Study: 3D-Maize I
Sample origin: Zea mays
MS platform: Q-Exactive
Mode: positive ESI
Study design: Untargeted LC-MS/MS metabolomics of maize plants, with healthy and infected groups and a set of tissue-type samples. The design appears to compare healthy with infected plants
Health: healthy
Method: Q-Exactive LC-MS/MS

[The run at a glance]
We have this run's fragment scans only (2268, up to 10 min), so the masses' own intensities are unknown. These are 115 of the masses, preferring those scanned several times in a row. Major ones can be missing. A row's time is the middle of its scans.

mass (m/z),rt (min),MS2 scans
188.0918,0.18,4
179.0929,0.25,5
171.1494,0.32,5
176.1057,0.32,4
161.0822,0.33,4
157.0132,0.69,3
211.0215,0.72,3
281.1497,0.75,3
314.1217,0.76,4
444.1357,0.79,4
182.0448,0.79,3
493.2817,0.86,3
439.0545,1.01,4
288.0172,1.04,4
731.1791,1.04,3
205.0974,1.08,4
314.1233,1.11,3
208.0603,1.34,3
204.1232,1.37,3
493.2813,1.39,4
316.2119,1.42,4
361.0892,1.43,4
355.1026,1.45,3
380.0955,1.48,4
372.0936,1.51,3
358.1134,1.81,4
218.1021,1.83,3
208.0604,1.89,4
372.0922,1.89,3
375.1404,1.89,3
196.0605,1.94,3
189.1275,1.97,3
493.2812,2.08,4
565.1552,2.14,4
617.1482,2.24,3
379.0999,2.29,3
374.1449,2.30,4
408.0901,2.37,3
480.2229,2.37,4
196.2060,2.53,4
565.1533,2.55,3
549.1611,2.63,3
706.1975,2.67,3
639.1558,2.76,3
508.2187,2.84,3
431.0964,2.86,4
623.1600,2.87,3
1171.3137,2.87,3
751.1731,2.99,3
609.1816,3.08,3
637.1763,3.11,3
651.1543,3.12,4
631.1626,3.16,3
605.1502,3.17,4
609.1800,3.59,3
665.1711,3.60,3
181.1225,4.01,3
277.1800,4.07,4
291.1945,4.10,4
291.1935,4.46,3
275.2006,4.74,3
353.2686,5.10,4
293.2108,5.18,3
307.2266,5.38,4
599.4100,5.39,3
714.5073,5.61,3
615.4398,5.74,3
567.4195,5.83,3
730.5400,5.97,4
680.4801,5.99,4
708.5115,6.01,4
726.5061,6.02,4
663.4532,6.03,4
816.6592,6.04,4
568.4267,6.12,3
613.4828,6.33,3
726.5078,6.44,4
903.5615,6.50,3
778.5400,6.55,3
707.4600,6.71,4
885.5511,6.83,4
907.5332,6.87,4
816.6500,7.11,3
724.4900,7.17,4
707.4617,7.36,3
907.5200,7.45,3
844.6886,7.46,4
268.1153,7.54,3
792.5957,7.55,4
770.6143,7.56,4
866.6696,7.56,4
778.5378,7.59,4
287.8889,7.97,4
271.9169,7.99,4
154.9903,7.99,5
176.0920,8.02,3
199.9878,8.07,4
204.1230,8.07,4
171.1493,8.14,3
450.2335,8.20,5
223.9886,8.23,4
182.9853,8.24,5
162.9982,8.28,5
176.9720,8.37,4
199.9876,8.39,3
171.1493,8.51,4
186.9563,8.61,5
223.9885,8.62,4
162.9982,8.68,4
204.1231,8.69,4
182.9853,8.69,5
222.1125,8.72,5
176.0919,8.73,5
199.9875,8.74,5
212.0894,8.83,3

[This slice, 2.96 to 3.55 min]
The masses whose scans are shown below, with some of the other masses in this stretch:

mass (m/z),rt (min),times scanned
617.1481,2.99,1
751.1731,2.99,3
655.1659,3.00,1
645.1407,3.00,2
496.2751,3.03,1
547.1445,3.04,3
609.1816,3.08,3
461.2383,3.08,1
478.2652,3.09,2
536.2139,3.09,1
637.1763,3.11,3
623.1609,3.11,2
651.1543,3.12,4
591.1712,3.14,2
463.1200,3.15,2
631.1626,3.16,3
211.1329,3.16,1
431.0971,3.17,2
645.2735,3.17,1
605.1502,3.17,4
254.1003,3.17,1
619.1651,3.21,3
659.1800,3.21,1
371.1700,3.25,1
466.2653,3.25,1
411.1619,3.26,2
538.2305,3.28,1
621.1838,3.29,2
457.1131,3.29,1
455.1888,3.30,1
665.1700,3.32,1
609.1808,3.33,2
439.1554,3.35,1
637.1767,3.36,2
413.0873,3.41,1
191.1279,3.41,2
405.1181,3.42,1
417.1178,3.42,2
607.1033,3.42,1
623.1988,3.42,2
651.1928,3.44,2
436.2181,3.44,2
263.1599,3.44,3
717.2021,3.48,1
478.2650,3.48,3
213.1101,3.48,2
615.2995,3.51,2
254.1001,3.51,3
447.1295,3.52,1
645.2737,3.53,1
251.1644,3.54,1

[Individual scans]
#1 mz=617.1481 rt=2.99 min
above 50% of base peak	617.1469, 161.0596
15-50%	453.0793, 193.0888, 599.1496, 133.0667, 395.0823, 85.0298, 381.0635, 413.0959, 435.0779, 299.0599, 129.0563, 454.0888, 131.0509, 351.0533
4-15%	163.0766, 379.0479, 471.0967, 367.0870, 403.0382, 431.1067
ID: [M+Na]+ of C27H30O15; a weak lead is 2''-O-rhamnosylisoorietin, CC1OC(OC2C(c3c(O)cc4oc(-c5ccc(O)c(O)c5)cc(=O)c4c3O)OC(CO)C(O)C2O)C(O)C(O)C1O or something close to it.
Annotated peaks:
161.0596 C10H9O2+
163.0766 C10H11O2+
299.0599 C7H16NaO11+
351.0533 C10H16NaO12+
379.0479 C11H16NaO13+
381.0635 C11H18NaO13+
435.0779 C16H19O14+ (loss of C11H11NaO)
453.0793 C21H18NaO10+ (loss of C6H12O5)
454.0888 C21H19NaO10+•
617.1469 precursor

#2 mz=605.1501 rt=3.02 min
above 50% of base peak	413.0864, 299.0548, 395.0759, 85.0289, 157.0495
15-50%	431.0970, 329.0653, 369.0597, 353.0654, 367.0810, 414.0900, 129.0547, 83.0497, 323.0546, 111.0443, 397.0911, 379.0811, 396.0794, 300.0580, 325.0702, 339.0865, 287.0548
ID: Ion C28H29O15+, likely [M+H]+ of C28H28O15; structure open. Class: Flavonoids.
Annotated peaks:
83.0497 C5H7O+
85.0289 C4H5O2+
111.0443 C6H7O2+
129.0547 C6H9O3+
157.0495 C7H9O4+
287.0548 C15H11O6+
299.0548 C16H11O6+
323.0546 C18H11O6+
325.0702 C18H13O6+
329.0653 C17H13O7+
339.0865 C19H15O6+
353.0654 C19H13O7+
367.0810 C20H15O7+
379.0811 C21H15O7+
395.0759 C21H15O8+
397.0911 C21H17O8+
413.0864 C21H17O9+ (loss of C7H12O6)
431.0970 C21H19O10+ (loss of C7H10O5)

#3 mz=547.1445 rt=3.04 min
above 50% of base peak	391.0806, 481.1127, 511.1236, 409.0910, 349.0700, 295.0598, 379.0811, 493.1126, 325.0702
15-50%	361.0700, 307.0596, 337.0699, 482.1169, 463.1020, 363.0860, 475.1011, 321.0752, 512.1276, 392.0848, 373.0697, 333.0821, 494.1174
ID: Ion formula C26H27O13+; adduct and structure open. Class: Flavonoids.
Annotated peaks:
295.0598 C17H11O5+
307.0596 C18H11O5+
321.0752 C19H13O5+
325.0702 C18H13O6+
333.0821 C13H17O10+
349.0700 C20H13O6+ (loss of C6H14O7)
363.0860 C21H15O6+ (loss of C5H12O7)
379.0811 C21H15O7+ (loss of C5H12O6)
463.1020 C25H19O9+
481.1127 C25H21O10+
493.1126 C26H21O10+ (loss of 3 H2O)
511.1236 C26H23O11+ (loss of 2 H2O)

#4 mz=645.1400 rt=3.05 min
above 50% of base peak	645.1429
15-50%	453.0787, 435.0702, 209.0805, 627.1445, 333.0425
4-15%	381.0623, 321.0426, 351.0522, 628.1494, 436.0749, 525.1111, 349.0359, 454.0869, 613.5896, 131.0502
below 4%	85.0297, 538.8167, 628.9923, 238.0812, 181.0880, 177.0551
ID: Tentative composition C28H30NaO16+. This scan alone may not settle the call.
Annotated peaks:
131.0502 C9H7O+
177.0551 C10H9O3+
209.0805 C11H13O4+
321.0426 C9H14NaO11+
333.0425 C10H14NaO11+
351.0522 C19H11O7+
381.0623 C20H13O8+
435.0702 C21H16NaO9+
453.0787 C21H18NaO10+ (loss of C7H12O6)
454.0869 C21H19NaO10+•
645.1429 precursor

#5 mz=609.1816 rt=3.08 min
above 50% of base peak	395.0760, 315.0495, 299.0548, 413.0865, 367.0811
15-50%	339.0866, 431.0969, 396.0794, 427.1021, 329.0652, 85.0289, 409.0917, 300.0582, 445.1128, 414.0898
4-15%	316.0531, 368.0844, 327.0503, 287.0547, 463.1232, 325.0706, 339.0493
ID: Ion formula C28H33O15+; adduct and structure open. Class: Flavonoids.
Annotated peaks:
85.0289 C4H5O2+
287.0547 C15H11O6+
299.0548 C16H11O6+
315.0495 C16H11O7+
325.0706 C18H13O6+
327.0503 C17H11O7+
329.0652 C17H13O7+
339.0866 C19H15O6+
367.0811 C20H15O7+
413.0865 C21H17O9+ (loss of C7H16O6)
427.1021 C22H19O9+ (loss of C6H14O6)
431.0969 C21H19O10+ (loss of C7H14O5)
445.1128 C22H21O10+ (loss of C6H12O5)
463.1232 C22H23O11+ (loss of C6H10O4)

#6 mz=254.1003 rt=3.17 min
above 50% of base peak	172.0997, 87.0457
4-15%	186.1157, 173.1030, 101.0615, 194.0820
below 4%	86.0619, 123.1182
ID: Ion formula C10H17NNaO5+; adduct and structure open. This ion alone may not settle the call. Much of the strong signal is not assigned to this ion.

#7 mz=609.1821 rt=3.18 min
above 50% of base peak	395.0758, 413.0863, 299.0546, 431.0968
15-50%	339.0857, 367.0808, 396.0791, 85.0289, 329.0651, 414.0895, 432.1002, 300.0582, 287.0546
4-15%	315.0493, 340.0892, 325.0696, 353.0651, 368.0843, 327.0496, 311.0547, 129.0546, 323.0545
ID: Ion C28H33O15+, likely [M+H]+ of C28H32O15; structure open.
Annotated peaks:
85.0289 C4H5O2+
129.0546 C6H9O3+
287.0546 C15H11O6+
299.0546 C16H11O6+
311.0547 C17H11O6+
323.0545 C18H11O6+
327.0496 C17H11O7+
329.0651 C17H13O7+
339.0857 C19H15O6+
353.0651 C19H13O7+
367.0808 C20H15O7+
413.0863 C21H17O9+ (loss of C7H16O6)
431.0968 C21H19O10+ (loss of C7H14O5)

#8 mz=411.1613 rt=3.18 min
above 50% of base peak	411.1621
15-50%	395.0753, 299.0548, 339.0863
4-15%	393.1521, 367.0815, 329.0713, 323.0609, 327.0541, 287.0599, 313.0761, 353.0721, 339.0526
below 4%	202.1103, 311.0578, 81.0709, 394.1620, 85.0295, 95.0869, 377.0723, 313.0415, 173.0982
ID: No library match. No confident formula. Losses from the precursor: H2O to 393.1521.

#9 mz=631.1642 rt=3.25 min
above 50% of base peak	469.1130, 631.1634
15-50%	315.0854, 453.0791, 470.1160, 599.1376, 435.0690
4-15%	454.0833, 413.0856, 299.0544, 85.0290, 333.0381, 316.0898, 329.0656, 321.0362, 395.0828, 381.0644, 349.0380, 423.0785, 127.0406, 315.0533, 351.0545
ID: Comes out with scan 7, and together they fit one molecule, C28H32O15, as [M+H]+ there and [M+Na]+ here. The ion is then C28H32NaO15+.
Annotated peaks:
85.0290 C4H5O2+
299.0544 C14H12NaO6+
315.0533 C7H16NaO12+
315.0854 C15H16NaO6+
333.0381 C17H10NaO6+
349.0380 C10H14NaO12+
351.0545 C10H16NaO12+
381.0644 C11H18NaO13+
395.0828 C14H19O13+
413.0856 C19H18NaO9+
423.0785 C15H19O14+
435.0690 C21H16NaO9+ (loss of C7H16O6)
453.0791 C21H18NaO10+ (loss of C7H14O5)
469.1130 C22H22NaO10+ (loss of C6H10O5)
599.1376 C27H28NaO14+ (loss of CH4O)
631.1634 precursor

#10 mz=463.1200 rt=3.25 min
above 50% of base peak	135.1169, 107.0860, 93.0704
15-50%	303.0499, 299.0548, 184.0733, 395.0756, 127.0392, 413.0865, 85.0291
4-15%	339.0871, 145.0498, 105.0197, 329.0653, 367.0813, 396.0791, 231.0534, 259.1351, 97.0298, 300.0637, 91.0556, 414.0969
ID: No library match. No confident formula. Low-mass fragments fit 135.1169 C10H15+, 127.0392 C6H7O3+, 107.0860 C8H11+, 93.0704 C7H9+, 85.0291 C4H5O2+.

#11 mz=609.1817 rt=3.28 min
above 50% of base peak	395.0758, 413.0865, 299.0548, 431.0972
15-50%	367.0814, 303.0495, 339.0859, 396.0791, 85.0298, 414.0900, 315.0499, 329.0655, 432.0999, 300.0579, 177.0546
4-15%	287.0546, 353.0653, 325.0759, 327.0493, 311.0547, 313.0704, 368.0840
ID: Ion C28H33O15+, likely [M+H]+ of C28H32O15; structure open. Class: Flavonoids.
Annotated peaks:
177.0546 C10H9O3+
287.0546 C15H11O6+
299.0548 C16H11O6+
303.0495 C15H11O7+
311.0547 C17H11O6+
313.0704 C17H13O6+
315.0499 C16H11O7+
327.0493 C17H11O7+
329.0655 C17H13O7+
339.0859 C19H15O6+
353.0653 C19H13O7+
367.0814 C20H15O7+
413.0865 C21H17O9+ (loss of C7H16O6)
431.0972 C21H19O10+ (loss of C7H14O5)

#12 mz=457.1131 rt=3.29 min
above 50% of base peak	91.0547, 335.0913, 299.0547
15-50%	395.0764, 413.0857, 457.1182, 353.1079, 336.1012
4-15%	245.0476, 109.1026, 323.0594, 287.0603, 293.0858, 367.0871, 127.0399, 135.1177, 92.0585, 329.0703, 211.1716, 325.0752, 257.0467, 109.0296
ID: Tentative composition C23H21O10+.
Annotated peaks:
91.0547 C7H7+
109.0296 C6H5O2+
127.0399 C6H7O3+
299.0547 C16H11O6+ (loss of C7H10O4)
335.0913 C20H15O5+ (loss of C3H6O5)
336.1012 C20H16O5+•
395.0764 C21H15O8+ (loss of C2H6O2)
457.1182 precursor

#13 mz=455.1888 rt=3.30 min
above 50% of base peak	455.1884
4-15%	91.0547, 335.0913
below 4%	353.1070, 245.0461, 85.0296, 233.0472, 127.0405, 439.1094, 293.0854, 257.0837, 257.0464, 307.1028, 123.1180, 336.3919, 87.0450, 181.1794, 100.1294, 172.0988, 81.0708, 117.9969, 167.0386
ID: [M+Na]+ of C20H32O10; best candidate, uncertain: 1,4,7,14,17,20-hexaoxacyclohexacosane-8,13,21,26-tetrone, O=C1CCCCC(=O)OCCOCCOC(=O)CCCCC(=O)OCCOCCO1. Class: Carboxylic acids and derivatives. This ion alone may not settle the call.
Annotated peaks:
81.0708 C6H9+
85.0296 C4H5O2+
87.0450 C4H7O2+
91.0547 C7H7+
123.1180 C9H15+
245.0461 C13H9O5+
293.0854 C9H18NaO9+ (loss of C11H14O)
307.1028 C12H19O9+ (loss of C8H13NaO)
455.1884 precursor

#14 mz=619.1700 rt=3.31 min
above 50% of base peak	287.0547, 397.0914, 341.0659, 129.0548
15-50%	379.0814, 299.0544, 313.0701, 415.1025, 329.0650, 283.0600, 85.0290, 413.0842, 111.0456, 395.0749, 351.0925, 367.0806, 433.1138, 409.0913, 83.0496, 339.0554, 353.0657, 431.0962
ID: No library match. No confident formula. Low-mass fragments fit 85.0290 C4H5O2+, 83.0496 C5H7O+.

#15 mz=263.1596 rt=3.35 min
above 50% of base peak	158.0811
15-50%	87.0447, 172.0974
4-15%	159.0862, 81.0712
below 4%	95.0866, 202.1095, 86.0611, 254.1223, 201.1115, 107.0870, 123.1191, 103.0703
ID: Tentative composition C11H23N2O5+.
Annotated peaks:
87.0447 C4H7O2+ (loss of C7H16N2O3)
158.0811 C7H12NO3+ (loss of C4H11NO2)
172.0974 C8H14NO3+ (loss of C3H9NO2)
Possible structures (probability):
0.06 NCCOCCOCCNC(=O)CCCC(=O)O as [M+H]+
0.06 2-(butanoylamino)-5-ethoxy-5-oxopentanoic acid, CCCC(=O)NC(CCC(=O)OCC)C(=O)O as [M+NH4]+
0.88 other

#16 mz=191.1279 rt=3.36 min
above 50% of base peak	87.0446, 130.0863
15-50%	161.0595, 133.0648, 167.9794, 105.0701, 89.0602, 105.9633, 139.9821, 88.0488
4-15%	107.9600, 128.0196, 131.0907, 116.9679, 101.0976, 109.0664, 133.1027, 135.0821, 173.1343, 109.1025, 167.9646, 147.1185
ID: Ion C9H19O4+, likely [M+H]+ of C9H18O4; structure open. Much of the strong signal is not assigned to this ion.

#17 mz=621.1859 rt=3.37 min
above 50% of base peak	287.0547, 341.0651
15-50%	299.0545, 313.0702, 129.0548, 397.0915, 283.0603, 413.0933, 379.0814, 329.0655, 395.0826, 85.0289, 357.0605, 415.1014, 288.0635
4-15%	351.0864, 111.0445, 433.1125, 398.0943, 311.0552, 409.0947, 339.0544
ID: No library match. No confident formula. Low-mass fragments fit 111.0445 C6H7O2+, 85.0289 C4H5O2+.

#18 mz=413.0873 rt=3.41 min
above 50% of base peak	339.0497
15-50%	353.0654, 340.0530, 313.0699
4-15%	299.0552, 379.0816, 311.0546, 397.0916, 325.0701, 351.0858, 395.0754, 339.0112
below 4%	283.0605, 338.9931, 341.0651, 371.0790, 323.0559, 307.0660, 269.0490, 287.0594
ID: Tentative composition C21H17O9+. Possibly formed in the source.
Annotated peaks:
299.0552 C16H11O6+ (loss of C5H6O3)
311.0546 C17H11O6+ (loss of C4H6O3)
325.0701 C18H13O6+ (loss of C3H4O3)
339.0497 C18H11O7+ (loss of C3H6O2)
351.0858 C20H15O6+ (loss of CH2O3)
353.0654 C19H13O7+ (loss of C2H4O2)

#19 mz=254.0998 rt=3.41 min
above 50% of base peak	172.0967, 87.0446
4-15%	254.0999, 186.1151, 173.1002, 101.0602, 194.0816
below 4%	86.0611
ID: [M+Na]+ of C10H17NO5; best candidate, uncertain: 2-[acetyl(2-acetyloxyethyl)amino]ethyl acetate, CC(=O)OCCN(CCOC(C)=O)C(C)=O. Class: Carboxylic acids and derivatives.
Annotated peaks:
87.0446 C4H7O2+ (loss of C6H10NNaO3)
101.0602 C5H9O2+ (loss of C5H8NNaO3)
172.0967 C8H14NO3+ (loss of C2H3NaO2)
194.0816 C10H12NO3+
254.0999 precursor
Possible structures for C10H17NO5 [M+Na]+ (probability):
0.65 2-[acetyl(2-acetyloxyethyl)amino]ethyl acetate, CC(=O)OCCN(CCOC(C)=O)C(C)=O
0.35 other

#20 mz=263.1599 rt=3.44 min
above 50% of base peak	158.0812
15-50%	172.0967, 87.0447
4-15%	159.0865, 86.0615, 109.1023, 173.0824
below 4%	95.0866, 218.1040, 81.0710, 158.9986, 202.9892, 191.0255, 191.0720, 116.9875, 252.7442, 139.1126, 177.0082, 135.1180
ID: Tentative composition C11H23N2O5+.
Annotated peaks:
87.0447 C4H7O2+ (loss of C7H16N2O3)
109.1023 C8H13+ (loss of C3H10N2O5)
158.0812 C7H12NO3+ (loss of C4H11NO2)
172.0967 C8H14NO3+ (loss of C3H9NO2)
Possible structures (probability):
0.06 NCCOCCOCCNC(=O)CCCC(=O)O as [M+H]+
0.06 2-(butanoylamino)-5-ethoxy-5-oxopentanoic acid, CCCC(=O)NC(CCC(=O)OCC)C(=O)O as [M+NH4]+
0.88 other

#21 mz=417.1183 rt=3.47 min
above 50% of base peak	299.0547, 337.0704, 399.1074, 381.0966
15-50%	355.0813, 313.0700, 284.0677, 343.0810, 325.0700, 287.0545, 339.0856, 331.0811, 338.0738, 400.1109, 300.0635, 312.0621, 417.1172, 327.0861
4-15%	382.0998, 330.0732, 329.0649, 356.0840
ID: [M+H]+ of C21H20O9; a weak lead is CC1OC(c2c(O)cc(O)c3c(=O)cc(-c4ccc(O)c(O)c4)oc23)CC(O)C1O or something close to it. Class: Flavonoids.
Annotated peaks:
284.0677 C16H12O5+•
287.0545 C15H11O6+ (loss of C6H10O3)
299.0547 C16H11O6+ (loss of C5H10O3)
300.0635 C16H12O6+•
327.0861 C18H15O6+ (loss of C3H6O3)
330.0732 C17H14O7+•
331.0811 C17H15O7+ (loss of C4H6O2)
337.0704 C19H13O6+
343.0810 C18H15O7+ (loss of C3H6O2)
355.0813 C19H15O7+ (loss of C2H6O2)
381.0966 C21H17O7+ (loss of 2 H2O)
399.1074 C21H19O8+ (loss of H2O)
417.1172 precursor
Possible structures for C21H20O9 [M+H]+ (probability):
0.13 CC1OC(c2c(O)cc(O)c3c(=O)cc(-c4ccc(O)c(O)c4)oc23)CC(O)C1O
0.04 CC1OC(c2c(O)cc3oc(-c4ccc(O)c(O)c4)cc(=O)c3c2O)CC(O)C1O
0.83 other

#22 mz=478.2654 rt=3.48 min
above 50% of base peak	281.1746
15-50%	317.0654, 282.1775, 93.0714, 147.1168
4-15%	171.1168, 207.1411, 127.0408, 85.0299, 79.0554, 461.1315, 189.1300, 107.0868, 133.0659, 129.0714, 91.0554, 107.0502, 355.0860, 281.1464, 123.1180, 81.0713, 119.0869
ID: Ion C22H40NO10+, likely [M+NH4]+ of C22H36O10; structure open. This scan alone may not settle the call.
Annotated peaks:
79.0554 C6H7+
91.0554 C7H7+
107.0502 C7H7O+
107.0868 C8H11+
123.1180 C9H15+
133.0659 C9H9O+
147.1168 C11H15+
171.1168 C13H15+
281.1746 C16H25O4+ (loss of C6H15NO6)

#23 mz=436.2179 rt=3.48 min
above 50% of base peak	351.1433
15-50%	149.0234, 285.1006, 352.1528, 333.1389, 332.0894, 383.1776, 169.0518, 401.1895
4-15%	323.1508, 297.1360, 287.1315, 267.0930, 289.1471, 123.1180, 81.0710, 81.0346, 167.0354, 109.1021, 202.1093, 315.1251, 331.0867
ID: Ion C19H34NO10+, likely [M+NH4]+ of C19H30O10; structure open.
Annotated peaks:
81.0346 C5H5O+
81.0710 C6H9+
109.1021 C8H13+
123.1180 C9H15+
149.0234 C8H5O3+
169.0518 C11H7NO+•
323.1508 C17H23O6+
351.1433 C18H23O7+
352.1528 C18H24O7+•

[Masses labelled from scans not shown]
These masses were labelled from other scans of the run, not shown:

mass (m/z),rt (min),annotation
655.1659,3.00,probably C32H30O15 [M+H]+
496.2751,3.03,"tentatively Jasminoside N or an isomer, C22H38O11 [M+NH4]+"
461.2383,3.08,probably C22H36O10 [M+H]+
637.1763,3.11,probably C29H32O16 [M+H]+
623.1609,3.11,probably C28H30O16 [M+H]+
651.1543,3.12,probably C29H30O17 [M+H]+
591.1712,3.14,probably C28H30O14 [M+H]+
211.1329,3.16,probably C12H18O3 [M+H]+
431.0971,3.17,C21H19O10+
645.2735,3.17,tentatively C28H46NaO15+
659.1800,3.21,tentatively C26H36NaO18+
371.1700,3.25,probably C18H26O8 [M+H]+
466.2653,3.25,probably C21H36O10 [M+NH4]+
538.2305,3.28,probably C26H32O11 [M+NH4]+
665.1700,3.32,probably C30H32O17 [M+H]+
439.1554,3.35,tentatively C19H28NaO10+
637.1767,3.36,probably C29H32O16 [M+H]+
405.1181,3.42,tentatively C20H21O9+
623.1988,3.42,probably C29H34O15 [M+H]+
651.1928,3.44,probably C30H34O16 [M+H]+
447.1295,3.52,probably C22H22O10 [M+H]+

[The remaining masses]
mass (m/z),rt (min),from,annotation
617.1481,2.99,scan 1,"tentatively 2''-O-rhamnosylisoorietin or an isomer, C27H30O15 [M+Na]+"
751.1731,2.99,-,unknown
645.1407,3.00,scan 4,tentatively C28H30NaO16+
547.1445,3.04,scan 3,C26H27O13+
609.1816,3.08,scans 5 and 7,probably C28H32O15 [M+H]+
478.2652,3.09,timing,probably [M+NH4]+ of the molecule that gives 461.2383 (C22H36O10)
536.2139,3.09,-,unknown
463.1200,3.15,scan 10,unknown
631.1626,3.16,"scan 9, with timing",probably [M+Na]+ of the molecule that gives 609.1816 (C28H32O15)
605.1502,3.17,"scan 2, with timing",probably [M+H-H2O]+ of the molecule that gives 623.1609 (C28H30O16)
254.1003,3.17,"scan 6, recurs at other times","probably C10H17NNaO5+ (the spectrum may be mixed) (perhaps background, or a peak's tail)"
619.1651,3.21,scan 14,unknown
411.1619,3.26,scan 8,unknown
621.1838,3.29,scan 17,unknown
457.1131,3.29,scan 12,tentatively C23H21O10+
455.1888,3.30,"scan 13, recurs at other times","tentatively 1,4,7,14,17,20-hexaoxacyclohexacosane-8,13,21,26-tetrone, C20H32O10 [M+Na]+, usually a lab contaminant (perhaps background, or a peak's tail)"
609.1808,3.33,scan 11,probably C28H32O15 [M+H]+
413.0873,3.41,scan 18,tentatively C21H17O9+
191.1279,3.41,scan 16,probably C9H18O4 [M+H]+ (the spectrum may be mixed)
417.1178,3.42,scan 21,"tentatively CC1OC(c2c(O)cc(O)c3c(=O)cc(-c4ccc(O)c(O)c4)oc23)CC(O)C1O or an isomer, C21H20O9 [M+H]+"
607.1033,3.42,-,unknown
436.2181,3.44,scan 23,probably C19H30O10 [M+NH4]+
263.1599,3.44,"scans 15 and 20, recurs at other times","tentatively C11H23N2O5+ (perhaps background, or a peak's tail)"
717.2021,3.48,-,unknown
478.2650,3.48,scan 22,probably C22H36O10 [M+NH4]+
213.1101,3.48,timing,probably [M+Na]+ of the molecule that gives 191.1279 (C9H18O4)
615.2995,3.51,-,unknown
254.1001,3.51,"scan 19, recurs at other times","tentatively 2-[acetyl(2-acetyloxyethyl)amino]ethyl acetate, C10H17NO5 [M+Na]+, usually a lab contaminant (perhaps background, or a peak's tail)"
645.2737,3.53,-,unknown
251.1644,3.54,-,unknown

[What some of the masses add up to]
- At 3.08 min, 2 masses probably come from one molecule, C28H32O15: 609.1816 [M+H]+ and 631.1626 [M+Na]+.
- At 3.08 min, 2 masses probably come from one molecule, C22H36O10: 461.2383 [M+H]+ and 478.2652 [M+NH4]+.
- At 3.11 min, 2 masses probably come from one molecule, C28H30O16: 623.1609 [M+H]+ and 605.1502 [M+H-H2O]+.
- At 3.41 min, 2 masses probably come from one molecule, C9H18O4: 191.1279 [M+H]+ and 213.1101 [M+Na]+.